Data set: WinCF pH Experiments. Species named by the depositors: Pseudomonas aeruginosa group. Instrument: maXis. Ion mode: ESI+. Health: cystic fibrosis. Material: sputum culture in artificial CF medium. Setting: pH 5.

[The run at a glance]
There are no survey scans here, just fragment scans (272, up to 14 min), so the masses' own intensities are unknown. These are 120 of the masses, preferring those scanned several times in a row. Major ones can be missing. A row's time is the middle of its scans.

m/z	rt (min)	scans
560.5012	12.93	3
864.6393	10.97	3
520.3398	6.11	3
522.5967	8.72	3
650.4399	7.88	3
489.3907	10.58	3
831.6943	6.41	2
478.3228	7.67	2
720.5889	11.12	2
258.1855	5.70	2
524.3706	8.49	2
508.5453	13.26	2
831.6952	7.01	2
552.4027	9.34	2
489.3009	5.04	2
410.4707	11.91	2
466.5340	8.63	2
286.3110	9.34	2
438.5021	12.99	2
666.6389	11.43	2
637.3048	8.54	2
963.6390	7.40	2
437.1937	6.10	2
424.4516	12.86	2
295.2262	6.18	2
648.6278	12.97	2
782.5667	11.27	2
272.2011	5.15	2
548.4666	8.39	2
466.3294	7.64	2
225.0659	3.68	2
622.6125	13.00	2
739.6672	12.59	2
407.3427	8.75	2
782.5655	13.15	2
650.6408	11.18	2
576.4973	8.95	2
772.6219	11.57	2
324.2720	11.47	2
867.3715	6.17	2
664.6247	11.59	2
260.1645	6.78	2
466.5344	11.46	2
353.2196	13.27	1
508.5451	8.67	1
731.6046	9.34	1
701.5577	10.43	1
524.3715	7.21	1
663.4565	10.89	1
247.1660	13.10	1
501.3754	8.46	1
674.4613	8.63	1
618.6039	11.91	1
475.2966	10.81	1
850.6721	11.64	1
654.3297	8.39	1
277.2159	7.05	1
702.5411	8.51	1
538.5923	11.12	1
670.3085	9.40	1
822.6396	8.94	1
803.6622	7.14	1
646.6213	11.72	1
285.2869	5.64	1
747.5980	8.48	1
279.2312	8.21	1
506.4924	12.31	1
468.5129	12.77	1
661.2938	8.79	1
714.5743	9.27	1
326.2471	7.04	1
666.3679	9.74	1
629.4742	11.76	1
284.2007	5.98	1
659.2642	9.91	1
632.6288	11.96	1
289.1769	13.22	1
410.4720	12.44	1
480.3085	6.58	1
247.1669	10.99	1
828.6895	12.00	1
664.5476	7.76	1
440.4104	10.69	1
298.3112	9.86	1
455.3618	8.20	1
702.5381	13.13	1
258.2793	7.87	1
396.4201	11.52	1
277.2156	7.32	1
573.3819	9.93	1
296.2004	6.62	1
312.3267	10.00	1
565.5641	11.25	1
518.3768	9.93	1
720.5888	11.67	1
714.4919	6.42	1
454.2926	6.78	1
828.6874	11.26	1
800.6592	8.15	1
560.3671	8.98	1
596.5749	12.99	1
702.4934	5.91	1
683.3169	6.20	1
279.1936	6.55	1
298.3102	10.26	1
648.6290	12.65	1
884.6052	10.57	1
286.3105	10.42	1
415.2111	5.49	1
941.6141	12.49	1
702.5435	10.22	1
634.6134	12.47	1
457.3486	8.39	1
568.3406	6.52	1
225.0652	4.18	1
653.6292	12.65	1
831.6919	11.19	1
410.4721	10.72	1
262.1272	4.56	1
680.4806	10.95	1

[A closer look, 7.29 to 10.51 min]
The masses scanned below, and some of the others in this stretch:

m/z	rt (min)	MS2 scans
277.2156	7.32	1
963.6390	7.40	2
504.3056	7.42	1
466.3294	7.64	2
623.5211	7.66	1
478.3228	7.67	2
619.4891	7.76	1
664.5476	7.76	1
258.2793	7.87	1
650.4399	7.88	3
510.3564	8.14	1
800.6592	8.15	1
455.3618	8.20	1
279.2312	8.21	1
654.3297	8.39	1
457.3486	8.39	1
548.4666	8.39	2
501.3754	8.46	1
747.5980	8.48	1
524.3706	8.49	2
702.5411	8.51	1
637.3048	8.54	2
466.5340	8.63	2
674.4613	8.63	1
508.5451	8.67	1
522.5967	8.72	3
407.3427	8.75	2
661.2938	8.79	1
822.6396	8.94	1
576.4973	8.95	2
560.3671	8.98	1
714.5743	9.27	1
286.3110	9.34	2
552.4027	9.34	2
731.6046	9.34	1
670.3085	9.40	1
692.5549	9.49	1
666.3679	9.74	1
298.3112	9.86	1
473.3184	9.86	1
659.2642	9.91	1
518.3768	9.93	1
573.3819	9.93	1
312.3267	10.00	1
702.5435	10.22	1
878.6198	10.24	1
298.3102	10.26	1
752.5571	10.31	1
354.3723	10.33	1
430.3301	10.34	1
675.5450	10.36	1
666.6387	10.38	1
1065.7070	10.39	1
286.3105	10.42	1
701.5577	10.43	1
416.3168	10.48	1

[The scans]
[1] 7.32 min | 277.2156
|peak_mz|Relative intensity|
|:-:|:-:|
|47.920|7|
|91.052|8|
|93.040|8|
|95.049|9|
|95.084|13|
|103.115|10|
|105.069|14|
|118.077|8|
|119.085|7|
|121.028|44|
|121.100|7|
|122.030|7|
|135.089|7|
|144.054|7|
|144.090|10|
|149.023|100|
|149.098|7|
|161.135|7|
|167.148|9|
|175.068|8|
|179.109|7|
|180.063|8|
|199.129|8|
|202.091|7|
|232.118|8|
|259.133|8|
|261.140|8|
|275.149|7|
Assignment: Tentative composition C18H29O2+. Much of the strong signal is not assigned to this ion.

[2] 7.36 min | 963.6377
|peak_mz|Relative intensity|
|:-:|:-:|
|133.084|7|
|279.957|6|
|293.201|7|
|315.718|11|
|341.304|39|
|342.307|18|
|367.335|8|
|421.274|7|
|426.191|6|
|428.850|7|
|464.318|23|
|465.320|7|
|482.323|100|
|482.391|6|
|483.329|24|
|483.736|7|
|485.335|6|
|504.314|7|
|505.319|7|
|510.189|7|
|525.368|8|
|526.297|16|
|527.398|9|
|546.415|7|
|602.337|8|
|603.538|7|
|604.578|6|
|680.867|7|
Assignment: Tentative composition C46H97N2O14P2+. A better scan would help confirm this.
Assigned peaks:
  341.304 = C21H41O3+

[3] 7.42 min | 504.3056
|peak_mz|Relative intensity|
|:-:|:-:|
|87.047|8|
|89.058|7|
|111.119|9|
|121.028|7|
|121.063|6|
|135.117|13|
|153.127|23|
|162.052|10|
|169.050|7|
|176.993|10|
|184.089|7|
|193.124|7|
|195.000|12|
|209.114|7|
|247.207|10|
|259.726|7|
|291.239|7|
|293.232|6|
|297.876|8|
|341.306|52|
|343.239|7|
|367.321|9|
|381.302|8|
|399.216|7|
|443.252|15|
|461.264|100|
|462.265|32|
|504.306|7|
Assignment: Likely the lipid LPE 18:0 (C23H48NO7P, [M+Na]+).
Assigned peaks:
  504.306 = precursor
  461.264 = C21H43NaO7P+ loss of C2H5N
  443.252 = C21H41NaO6P+ loss of C2H7NO
  341.306 = C21H41O3+ loss of C2H7NNaO4P
  247.207 = C17H27O+
  209.114 = C10H18NaO3+
  176.993 = C3H7NaO5P+
  169.050 = C8H9O4+
  153.127 = C10H17O+
  135.117 = C10H15+
  121.028 = C7H5O2+

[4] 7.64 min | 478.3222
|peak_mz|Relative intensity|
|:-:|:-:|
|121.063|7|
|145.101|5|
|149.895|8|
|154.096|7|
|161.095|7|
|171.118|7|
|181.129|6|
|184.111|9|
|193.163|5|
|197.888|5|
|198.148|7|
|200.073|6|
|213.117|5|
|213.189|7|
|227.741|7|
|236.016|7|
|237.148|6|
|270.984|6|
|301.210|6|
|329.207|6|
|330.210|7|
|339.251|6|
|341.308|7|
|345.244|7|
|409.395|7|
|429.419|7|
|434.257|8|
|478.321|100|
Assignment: Tentative composition C33H40N3+. A better scan would help confirm this.

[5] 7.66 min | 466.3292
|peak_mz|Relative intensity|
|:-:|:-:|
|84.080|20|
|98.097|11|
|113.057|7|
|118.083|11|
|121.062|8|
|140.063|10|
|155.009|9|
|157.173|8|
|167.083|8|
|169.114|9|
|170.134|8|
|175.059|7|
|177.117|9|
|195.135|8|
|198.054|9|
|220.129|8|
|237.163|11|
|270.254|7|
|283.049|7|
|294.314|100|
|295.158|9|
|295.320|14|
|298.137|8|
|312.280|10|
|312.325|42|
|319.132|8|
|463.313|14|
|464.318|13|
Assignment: Likely the lipid LPE O-18:1 (C23H48NO6P, [M+H]+).
Assigned peaks:
  312.325 = C20H42NO+ loss of C3H7O5P
  294.314 = C20H40N+ loss of C3H9O6P
  237.163 = C18H21+
  167.083 = C6H16O3P+
  155.009 = C3H8O5P+
  98.097 = C6H12N+
  84.080 = C5H10N+

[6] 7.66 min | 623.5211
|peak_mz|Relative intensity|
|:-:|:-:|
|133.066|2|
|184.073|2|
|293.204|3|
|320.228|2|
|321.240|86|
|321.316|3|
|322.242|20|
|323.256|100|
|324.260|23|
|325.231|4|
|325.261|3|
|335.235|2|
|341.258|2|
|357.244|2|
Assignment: Composition C36H72NaO6+; not identified further.

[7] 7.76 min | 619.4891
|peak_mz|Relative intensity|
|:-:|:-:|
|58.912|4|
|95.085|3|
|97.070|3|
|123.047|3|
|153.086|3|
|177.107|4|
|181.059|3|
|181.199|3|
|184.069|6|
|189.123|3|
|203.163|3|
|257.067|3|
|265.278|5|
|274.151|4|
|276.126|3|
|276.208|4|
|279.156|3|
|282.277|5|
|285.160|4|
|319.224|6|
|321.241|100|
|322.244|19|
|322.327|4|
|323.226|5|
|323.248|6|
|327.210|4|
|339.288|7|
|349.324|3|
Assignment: Tentative composition C38H67O6+. A better scan would help confirm this.
Assigned peaks:
  339.288 = C21H39O3+
  321.241 = C20H33O3+
  319.224 = C20H31O3+

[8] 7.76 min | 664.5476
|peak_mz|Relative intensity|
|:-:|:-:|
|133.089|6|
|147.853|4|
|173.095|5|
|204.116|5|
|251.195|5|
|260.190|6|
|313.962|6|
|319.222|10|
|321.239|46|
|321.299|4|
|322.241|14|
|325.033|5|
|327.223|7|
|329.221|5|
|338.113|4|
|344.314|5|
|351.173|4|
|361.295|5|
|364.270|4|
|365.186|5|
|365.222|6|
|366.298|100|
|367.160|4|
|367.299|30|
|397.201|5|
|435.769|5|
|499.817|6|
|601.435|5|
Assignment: Tentative composition C40H74NO6+. A better scan would help confirm this.
Assigned peaks:
  366.298 = C22H40NO3+
  364.270 = C18H38NO6+
  361.295 = C20H41O5+
  344.314 = C20H42NO3+
  173.095 = C12H13O+

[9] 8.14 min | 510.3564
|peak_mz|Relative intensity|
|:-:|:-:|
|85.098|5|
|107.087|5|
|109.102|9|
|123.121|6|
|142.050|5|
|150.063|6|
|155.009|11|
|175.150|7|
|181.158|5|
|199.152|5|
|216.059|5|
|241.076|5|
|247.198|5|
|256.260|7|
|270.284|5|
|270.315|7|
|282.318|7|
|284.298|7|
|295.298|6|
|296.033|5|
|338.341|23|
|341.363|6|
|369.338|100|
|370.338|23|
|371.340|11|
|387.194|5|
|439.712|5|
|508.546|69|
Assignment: LPE 20:0, C25H52NO7P, [M+H]+; lysophosphatidylethanolamine by its class-specific fragments.
Assigned peaks:
  369.338 = C23H45O3+ loss of C2H8NO4P
  338.341 = C22H44NO+ loss of C3H9O6P
  295.298 = C20H39O+
  270.315 = C18H40N+
  181.158 = C12H21O+
  155.009 = C3H8O5P+
  142.050 = C6H8NO3+
  109.102 = C8H13+

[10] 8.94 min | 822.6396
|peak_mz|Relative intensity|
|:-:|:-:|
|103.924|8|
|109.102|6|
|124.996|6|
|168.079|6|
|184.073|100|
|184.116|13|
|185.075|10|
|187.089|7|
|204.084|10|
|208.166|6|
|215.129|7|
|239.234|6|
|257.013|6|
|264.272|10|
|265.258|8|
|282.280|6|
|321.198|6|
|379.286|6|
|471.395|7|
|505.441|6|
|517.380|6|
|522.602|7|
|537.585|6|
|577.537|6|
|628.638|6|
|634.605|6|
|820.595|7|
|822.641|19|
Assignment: Lipid: PC O-40:5 (C48H88NO7P, [M+H]+).
Assigned peaks:
  822.641 = precursor
  628.638 = C43H82NO+ loss of C5H7O6P
  577.537 = C41H69O+
  517.380 = C32H54O3P+
  471.395 = C28H56O3P+
  282.280 = C18H36NO+
  184.073 = C5H15NO4P+
  168.079 = C5H15NO3P+
  109.102 = C8H13+

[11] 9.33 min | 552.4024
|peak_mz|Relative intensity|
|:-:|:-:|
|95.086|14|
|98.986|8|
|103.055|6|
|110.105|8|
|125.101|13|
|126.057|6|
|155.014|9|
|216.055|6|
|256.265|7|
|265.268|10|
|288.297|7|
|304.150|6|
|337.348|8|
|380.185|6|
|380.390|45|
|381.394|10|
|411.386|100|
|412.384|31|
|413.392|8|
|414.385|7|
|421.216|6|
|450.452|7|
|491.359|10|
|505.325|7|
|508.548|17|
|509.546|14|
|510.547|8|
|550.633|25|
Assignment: Lipid: LPE 23:0 (C28H58NO7P, [M+H]+).
Assigned peaks:
  380.390 = C25H50NO+ loss of C3H9O6P
  337.348 = C23H45O+
  103.055 = C8H7+
  95.086 = C7H11+

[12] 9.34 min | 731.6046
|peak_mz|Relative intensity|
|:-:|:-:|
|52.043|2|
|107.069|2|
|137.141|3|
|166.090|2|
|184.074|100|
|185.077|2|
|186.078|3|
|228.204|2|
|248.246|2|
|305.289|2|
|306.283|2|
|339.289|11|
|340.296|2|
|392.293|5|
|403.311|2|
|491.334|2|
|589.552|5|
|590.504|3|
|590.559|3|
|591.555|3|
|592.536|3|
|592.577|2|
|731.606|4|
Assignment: Lipid: SM 36:1;O2 (C41H83N2O6P, [M+H]+).
Assigned peaks:
  731.606 = precursor
  339.289 = C21H39O3+
  184.074 = C5H15NO4P+

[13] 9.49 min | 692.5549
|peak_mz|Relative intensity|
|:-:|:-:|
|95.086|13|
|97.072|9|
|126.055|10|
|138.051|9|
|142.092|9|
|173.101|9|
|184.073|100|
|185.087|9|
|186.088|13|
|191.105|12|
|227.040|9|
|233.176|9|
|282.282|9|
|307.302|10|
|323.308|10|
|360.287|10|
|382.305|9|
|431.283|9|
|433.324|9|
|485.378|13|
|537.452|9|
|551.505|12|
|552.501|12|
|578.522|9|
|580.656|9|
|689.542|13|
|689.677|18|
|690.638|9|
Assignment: [M+H]+ of PC O-30:0, C38H78NO7P (rule-based lipid annotation).
Assigned peaks:
  552.501 = C34H66NO4+
  551.505 = C35H67O4+
  233.176 = C12H25O4+
  186.088 = C5H17NO4P+
  184.073 = C5H15NO4P+
  126.055 = C6H8NO2+
  95.086 = C7H11+

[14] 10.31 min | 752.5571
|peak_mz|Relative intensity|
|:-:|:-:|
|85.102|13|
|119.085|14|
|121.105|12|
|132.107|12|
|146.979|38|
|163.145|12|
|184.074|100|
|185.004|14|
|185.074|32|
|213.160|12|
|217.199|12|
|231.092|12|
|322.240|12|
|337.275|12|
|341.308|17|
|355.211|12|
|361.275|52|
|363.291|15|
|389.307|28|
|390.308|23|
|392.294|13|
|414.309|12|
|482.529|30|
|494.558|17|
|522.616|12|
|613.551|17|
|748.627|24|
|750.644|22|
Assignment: Tentative composition C43H79NO7P+.
Assigned peaks:
  613.551 = C41H73O3+ loss of C2H6NO4P
  482.529 = C32H68NO+
  389.307 = C25H41O3+
  363.291 = C23H39O3+
  361.275 = C23H37O3+
  341.308 = C24H39N+•
  337.275 = C21H37O3+
  184.074 = C5H15NO4P+
  119.085 = C9H11+
  85.102 = C6H13+

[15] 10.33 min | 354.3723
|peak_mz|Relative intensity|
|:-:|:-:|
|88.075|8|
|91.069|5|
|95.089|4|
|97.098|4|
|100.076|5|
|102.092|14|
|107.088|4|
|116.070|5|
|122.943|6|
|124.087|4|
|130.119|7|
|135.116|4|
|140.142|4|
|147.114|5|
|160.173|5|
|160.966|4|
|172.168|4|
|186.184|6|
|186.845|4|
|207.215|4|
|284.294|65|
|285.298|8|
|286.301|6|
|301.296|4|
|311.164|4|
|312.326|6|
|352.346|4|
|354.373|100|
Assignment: Ion C23H48NO+, likely [M+H]+ of C23H47NO; structure open.
Assigned peaks:
  354.373 = precursor
  312.326 = C20H42NO+ loss of C3H6
  284.294 = C18H38NO+ loss of C5H10
  186.184 = C11H24NO+ loss of C12H24
  135.116 = C10H15+
  102.092 = C5H12NO+
  100.076 = C5H10NO+
  88.075 = C4H10NO+

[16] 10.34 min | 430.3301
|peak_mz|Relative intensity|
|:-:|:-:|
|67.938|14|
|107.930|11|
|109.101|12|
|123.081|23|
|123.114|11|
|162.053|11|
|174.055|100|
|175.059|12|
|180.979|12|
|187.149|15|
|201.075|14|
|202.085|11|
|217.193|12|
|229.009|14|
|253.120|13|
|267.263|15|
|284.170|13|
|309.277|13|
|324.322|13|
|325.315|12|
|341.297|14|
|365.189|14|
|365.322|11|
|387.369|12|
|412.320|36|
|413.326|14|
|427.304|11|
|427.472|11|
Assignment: Tentative composition C27H44NO3+.

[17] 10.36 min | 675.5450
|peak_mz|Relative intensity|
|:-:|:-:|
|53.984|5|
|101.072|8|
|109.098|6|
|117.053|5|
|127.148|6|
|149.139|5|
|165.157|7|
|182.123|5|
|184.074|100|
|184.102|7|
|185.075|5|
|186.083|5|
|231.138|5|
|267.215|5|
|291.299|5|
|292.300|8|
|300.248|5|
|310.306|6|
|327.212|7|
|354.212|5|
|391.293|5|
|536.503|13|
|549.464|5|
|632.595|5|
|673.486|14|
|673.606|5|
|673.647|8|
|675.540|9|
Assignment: Level 3: SM 32:1;O2 | C37H75N2O6P | [M+H]+.
Assigned peaks:
  675.540 = precursor
  549.464 = C31H66O5P+ loss of C6H10N2O
  536.503 = C34H66NO3+ loss of C3H10NO3P
  292.300 = C20H38N+
  231.138 = C15H19O2+
  127.148 = C9H19+

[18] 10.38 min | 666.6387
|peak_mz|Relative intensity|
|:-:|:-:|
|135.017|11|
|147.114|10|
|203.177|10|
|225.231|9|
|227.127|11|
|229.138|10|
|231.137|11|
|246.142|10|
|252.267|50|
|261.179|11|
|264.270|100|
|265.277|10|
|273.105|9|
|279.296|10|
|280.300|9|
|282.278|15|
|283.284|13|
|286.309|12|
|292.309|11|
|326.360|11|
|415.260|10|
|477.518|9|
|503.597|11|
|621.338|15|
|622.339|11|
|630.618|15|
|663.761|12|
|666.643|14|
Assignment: Composition C42H84NO4+; not identified further. A better scan would help confirm this.

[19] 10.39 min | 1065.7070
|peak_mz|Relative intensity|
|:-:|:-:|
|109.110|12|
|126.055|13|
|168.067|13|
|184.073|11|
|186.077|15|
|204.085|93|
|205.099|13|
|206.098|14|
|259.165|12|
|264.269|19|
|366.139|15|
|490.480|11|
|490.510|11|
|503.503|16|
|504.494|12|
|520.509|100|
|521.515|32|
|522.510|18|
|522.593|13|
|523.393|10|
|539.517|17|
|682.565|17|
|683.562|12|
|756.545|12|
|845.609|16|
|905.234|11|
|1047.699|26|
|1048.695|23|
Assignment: Ion C54H101N2O18+, likely [M+H]+ of C54H100N2O18; structure open.
Candidates for C54H100N2O18 [M+H]+, with the chance of each:
  GA2 d18:1/16:0, CCCCCCCCCCCCCC=CC(O)C(COC1OC(CO)C(OC2OC(CO)C(OC3OC(CO)C(O)C(O)C3NC(C)=O)C(O)C2O)C(O)C1O)NC(=O)CCCCCCCCCCCCCCC (20%)
  CCCCCCCCCCCCCC=CC(O)C(COC1OC(CO)C(OC2OC(CO)C(O)C(OC3OC(CO)C(O)C(O)C3NC(C)=O)C2O)C(O)C1O)NC(=O)CCCCCCCCCCCCCCC (16%)
  GA2 d20:1/14:0, CCCCCCCCCCCCCCCC=CC(O)C(COC1OC(CO)C(OC2OC(CO)C(OC3OC(CO)C(O)C(O)C3NC(C)=O)C(O)C2O)C(O)C1O)NC(=O)CCCCCCCCCCCCC (11%)
  GA2 d18:0/16:1, CCCCCCC=CCCCCCCCC(=O)NC(COC1OC(CO)C(OC2OC(CO)C(OC3OC(CO)C(O)C(O)C3NC(C)=O)C(O)C2O)C(O)C1O)C(O)CCCCCCCCCCCCCCC (5%)
  GA2 d20:0/14:1, CCCCC=CCCCCCCCC(=O)NC(COC1OC(CO)C(OC2OC(CO)C(OC3OC(CO)C(O)C(O)C3NC(C)=O)C(O)C2O)C(O)C1O)C(O)CCCCCCCCCCCCCCCCC (4%)
  other (44%)
Assigned peaks:
  1048.695 = C54H100N2O17+•
  1047.699 = C54H99N2O17+ loss of H2O
  845.609 = C45H85N2O12+
  756.545 = C38H78NO13+
  682.565 = C40H76NO7+
  366.139 = C14H24NO10+
  264.269 = C18H34N+
  259.165 = C12H23N2O4+
  204.085 = C8H14NO5+
  186.077 = C8H12NO4+
  126.055 = C6H8NO2+

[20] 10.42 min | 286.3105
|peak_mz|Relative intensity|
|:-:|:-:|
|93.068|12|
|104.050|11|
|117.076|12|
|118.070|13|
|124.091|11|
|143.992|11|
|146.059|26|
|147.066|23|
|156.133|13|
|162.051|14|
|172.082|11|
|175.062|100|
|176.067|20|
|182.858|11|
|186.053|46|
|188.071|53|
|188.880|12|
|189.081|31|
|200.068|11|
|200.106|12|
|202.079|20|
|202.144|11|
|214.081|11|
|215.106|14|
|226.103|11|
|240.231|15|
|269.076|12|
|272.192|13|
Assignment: Tentative composition C18H40NO+. Much of the strong signal is not assigned to this ion.

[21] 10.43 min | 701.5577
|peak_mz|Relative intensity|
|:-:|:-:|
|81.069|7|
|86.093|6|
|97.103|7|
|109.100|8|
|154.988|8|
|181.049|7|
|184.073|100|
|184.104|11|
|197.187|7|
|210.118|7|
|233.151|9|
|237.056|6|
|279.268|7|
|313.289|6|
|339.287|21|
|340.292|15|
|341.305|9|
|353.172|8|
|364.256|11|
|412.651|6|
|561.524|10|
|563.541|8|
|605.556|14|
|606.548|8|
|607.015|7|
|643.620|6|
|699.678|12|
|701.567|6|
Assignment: Lipid: SM 34:2;O2 (C39H77N2O6P, [M+H]+).
Assigned peaks:
  341.305 = C21H41O3+
  339.287 = C21H39O3+
  313.289 = C23H37+
  279.268 = C19H35O+
  184.073 = C5H15NO4P+
  81.069 = C6H9+

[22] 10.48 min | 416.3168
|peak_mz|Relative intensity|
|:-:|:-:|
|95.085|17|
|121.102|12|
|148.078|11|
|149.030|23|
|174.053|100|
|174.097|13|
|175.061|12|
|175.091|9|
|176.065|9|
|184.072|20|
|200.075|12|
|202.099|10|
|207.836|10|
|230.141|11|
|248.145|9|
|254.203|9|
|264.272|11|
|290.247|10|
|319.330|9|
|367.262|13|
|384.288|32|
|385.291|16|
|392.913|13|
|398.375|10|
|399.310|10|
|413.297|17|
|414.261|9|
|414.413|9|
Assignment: Tentative composition C26H42NO3+.

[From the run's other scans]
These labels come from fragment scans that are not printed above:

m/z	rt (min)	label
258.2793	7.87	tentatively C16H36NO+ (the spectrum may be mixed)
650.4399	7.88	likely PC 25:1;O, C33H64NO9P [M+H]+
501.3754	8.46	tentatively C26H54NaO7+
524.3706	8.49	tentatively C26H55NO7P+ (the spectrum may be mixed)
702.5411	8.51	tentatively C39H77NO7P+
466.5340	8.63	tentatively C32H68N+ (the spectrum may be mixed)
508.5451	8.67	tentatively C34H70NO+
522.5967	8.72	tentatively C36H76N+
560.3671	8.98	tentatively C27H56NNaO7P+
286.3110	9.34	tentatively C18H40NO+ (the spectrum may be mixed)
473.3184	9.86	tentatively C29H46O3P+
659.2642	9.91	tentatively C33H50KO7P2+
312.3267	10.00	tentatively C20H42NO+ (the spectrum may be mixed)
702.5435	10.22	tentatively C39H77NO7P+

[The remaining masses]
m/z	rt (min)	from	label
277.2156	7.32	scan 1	tentatively C18H29O2+ (the spectrum may be mixed)
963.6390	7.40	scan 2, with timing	probably [2M+H]+ of the molecule that gives 504.3056 (likely LPE 18:0)
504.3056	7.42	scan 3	likely LPE 18:0, C23H48NO7P [M+Na]+
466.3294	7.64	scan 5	likely LPE O-18:1, C23H48NO6P [M+H]+
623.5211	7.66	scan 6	C36H72NaO6+
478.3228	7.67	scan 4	tentatively C33H40N3+
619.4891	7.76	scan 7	tentatively C38H67O6+
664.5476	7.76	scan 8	tentatively C40H74NO6+
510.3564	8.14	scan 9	LPE 20:0, C25H52NO7P [M+H]+
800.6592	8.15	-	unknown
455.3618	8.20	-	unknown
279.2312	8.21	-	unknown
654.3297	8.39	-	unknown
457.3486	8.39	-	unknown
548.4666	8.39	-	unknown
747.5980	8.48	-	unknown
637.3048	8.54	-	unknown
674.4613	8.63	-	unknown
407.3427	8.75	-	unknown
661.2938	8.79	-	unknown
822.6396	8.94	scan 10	PC O-40:5, C48H88NO7P [M+H]+
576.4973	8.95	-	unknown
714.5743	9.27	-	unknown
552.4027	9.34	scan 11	LPE 23:0, C28H58NO7P [M+H]+
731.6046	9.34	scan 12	SM 36:1;O2, C41H83N2O6P [M+H]+
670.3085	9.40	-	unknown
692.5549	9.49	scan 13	PC O-30:0, C38H78NO7P [M+H]+
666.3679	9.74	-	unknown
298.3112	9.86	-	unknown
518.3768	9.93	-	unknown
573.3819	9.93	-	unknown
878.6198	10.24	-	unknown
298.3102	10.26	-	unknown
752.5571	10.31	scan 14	tentatively C43H79NO7P+
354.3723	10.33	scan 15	probably C23H47NO [M+H]+
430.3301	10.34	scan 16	tentatively C27H44NO3+
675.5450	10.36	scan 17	SM 32:1;O2, C37H75N2O6P [M+H]+
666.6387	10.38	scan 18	probably C42H84NO4+
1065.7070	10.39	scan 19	probably C54H100N2O18 [M+H]+
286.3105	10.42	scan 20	tentatively C18H40NO+ (the spectrum may be mixed)
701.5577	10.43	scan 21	SM 34:2;O2, C39H77N2O6P [M+H]+
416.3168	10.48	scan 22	tentatively C26H42NO3+

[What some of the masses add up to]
- At 7.42 min, 2 masses probably come from one molecule, likely LPE 18:0 (C23H48NO7P): 504.3056 [M+Na]+ and 963.6390 [2M+H]+.